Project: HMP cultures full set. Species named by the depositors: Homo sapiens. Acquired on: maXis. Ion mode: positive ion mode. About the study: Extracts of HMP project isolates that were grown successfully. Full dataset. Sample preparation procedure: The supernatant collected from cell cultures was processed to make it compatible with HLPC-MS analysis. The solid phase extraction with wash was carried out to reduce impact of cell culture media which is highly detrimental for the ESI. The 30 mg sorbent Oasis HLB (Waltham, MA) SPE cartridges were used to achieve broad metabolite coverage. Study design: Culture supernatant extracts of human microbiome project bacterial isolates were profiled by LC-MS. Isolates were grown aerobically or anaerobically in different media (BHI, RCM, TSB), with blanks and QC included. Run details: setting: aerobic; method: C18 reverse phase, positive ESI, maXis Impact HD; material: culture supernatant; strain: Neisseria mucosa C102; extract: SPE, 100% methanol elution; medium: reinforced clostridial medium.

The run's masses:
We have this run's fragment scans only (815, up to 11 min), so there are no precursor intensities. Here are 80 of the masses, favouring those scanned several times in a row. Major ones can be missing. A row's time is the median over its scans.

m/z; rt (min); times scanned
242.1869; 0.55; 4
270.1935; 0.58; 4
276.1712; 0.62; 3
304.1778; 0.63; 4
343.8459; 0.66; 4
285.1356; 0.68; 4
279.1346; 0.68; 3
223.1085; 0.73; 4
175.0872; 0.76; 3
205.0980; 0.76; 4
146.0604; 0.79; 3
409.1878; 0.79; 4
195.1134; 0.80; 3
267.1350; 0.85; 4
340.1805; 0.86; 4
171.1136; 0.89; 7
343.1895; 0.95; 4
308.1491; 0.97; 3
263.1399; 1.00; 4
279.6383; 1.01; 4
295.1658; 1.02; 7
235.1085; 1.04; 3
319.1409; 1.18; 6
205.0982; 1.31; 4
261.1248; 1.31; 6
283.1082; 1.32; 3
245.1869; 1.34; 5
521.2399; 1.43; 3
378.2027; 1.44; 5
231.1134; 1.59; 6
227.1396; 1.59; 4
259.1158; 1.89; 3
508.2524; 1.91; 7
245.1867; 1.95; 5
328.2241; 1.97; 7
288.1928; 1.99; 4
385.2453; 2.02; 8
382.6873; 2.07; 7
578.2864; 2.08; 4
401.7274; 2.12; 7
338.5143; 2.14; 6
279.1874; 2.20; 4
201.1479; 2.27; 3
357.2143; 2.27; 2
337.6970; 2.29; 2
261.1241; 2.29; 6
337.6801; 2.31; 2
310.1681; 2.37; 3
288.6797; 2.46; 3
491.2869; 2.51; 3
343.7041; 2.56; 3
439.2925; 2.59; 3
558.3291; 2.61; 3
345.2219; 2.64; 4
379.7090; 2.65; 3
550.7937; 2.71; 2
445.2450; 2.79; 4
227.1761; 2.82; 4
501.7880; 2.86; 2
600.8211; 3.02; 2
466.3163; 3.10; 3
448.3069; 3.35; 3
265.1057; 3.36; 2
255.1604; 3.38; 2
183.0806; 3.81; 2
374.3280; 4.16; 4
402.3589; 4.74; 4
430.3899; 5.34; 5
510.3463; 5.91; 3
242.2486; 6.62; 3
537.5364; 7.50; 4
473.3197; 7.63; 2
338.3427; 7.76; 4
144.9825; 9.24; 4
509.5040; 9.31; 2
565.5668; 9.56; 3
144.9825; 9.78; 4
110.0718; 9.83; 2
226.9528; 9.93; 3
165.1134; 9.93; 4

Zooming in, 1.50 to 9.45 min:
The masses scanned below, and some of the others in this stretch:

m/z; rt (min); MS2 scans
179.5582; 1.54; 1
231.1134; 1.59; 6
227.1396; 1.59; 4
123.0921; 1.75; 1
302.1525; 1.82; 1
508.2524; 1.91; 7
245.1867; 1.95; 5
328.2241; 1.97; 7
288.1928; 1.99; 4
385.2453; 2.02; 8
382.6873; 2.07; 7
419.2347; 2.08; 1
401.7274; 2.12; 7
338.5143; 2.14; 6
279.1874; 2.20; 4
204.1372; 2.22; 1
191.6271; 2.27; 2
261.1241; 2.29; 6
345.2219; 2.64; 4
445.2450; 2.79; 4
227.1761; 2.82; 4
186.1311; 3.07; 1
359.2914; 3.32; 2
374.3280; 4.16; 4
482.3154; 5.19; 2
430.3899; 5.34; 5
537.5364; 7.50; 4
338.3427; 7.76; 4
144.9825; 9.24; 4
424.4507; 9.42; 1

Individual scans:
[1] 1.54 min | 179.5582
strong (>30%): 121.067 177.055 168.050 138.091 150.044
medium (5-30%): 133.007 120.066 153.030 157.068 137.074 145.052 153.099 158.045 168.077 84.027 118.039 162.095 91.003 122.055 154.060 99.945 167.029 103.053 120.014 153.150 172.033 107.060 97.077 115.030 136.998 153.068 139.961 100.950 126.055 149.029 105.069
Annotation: No formula scored well. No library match.

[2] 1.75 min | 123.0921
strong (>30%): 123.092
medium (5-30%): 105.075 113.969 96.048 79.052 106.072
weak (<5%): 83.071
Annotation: Best ion formula, uncertain: C7H11N2+. A better scan would help confirm this.

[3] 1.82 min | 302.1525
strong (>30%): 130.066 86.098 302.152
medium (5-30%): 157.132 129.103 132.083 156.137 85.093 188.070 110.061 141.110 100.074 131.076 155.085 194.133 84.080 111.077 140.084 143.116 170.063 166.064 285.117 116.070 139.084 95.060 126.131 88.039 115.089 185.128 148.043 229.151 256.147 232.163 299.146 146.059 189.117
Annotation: Best ion formula, uncertain: C13H24N3O3S+. This ion alone may not settle the call.
Peak formulas, by exact mass: 84.080 C5H10N+; 88.039 C3H6NO2+; 95.060 C5H7N2+; 110.061 C6H8NO+; 116.070 C5H10NO2+; 130.066 C9H8N+; 132.083 C6H14NS+; 146.059 C9H8NO+; 148.043 C5H10NO2S+; 155.085 C12H11+; 156.137 C9H18NO+; 157.132 C8H17N2O+; 170.063 C8H12NOS+; 185.128 C9H17N2O2+; 256.147 C12H22N3OS+ (CH2O2 lost); 302.152 C13H24N3O3S+ precursor

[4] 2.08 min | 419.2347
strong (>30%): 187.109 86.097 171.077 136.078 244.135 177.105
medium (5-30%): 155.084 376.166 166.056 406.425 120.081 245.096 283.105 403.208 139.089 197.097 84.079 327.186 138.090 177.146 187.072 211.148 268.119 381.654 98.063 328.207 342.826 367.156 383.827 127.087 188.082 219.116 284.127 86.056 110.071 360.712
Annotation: Low-mass fragments fit 127.087 C6H11N2O+, 86.097 C5H12N+. No formula scored well. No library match.

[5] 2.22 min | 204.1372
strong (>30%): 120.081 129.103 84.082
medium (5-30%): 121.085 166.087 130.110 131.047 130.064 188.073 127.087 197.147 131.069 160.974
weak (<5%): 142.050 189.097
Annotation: Low-mass fragments fit 84.082 C5H10N+. No formula scored well. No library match.

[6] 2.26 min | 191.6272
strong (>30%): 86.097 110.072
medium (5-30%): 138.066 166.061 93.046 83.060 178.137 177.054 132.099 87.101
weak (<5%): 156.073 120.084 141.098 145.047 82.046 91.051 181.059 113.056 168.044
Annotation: No formula scored well. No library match.

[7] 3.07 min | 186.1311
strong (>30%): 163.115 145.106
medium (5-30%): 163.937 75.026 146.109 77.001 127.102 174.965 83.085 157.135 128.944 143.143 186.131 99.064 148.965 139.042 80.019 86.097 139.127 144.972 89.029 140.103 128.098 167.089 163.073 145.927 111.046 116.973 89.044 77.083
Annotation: Low-mass fragments fit 86.097 C5H12N+, 83.085 C6H11+. No formula scored well. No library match.

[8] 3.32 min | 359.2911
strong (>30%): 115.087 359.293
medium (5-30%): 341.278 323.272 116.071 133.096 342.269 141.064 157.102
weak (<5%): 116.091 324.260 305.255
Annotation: Losses from the precursor: H2O to 341.278. Ranked ion formulas (unconfirmed): C19H39N2O4+, score 0.90. Top candidate: [M+H]+ of C19H38N2O4. Under C19H39N2O4+: fragment formulas: 341.278 C19H37N2O3+, 157.102 C12H13+, 141.064 C6H9N2O2+, 133.096 C5H13N2O2+, 116.071 C5H10NO2+, 115.087 C5H11N2O+. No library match.

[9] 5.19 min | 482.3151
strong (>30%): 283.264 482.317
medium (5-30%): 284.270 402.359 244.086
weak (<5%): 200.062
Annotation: Ranked ion formulas (unconfirmed): C23H48NO7S+, score 0.14. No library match.

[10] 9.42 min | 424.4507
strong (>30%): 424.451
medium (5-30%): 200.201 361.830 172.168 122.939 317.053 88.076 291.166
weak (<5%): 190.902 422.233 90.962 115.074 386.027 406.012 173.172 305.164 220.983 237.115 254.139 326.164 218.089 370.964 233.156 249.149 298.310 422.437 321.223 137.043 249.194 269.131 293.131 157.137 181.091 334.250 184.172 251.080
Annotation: Best ion formula, uncertain: C28H58NO+.

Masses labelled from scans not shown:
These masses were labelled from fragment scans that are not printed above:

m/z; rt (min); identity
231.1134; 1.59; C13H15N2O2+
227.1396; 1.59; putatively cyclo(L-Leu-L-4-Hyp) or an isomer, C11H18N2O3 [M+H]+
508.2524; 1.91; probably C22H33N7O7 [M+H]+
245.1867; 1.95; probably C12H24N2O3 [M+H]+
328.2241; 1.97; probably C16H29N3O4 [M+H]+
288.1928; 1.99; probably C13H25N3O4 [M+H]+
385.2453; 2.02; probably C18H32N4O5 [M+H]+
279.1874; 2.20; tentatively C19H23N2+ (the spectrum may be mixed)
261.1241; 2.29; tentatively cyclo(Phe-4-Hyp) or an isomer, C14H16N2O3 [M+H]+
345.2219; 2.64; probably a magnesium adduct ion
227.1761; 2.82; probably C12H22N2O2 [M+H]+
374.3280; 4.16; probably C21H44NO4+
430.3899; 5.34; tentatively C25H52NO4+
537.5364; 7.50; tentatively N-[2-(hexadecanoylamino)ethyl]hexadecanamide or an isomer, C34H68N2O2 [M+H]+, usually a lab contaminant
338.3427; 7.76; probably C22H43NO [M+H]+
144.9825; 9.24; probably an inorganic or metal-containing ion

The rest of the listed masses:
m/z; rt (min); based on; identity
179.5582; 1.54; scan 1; no label
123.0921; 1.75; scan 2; tentatively C7H11N2+
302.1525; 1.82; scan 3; tentatively C13H24N3O3S+
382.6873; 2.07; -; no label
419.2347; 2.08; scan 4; no label
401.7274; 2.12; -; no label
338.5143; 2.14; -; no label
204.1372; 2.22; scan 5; no label
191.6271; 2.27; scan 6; no label
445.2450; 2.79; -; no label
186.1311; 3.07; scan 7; no label
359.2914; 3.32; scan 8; no label
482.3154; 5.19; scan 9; no label
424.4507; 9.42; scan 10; tentatively C28H58NO+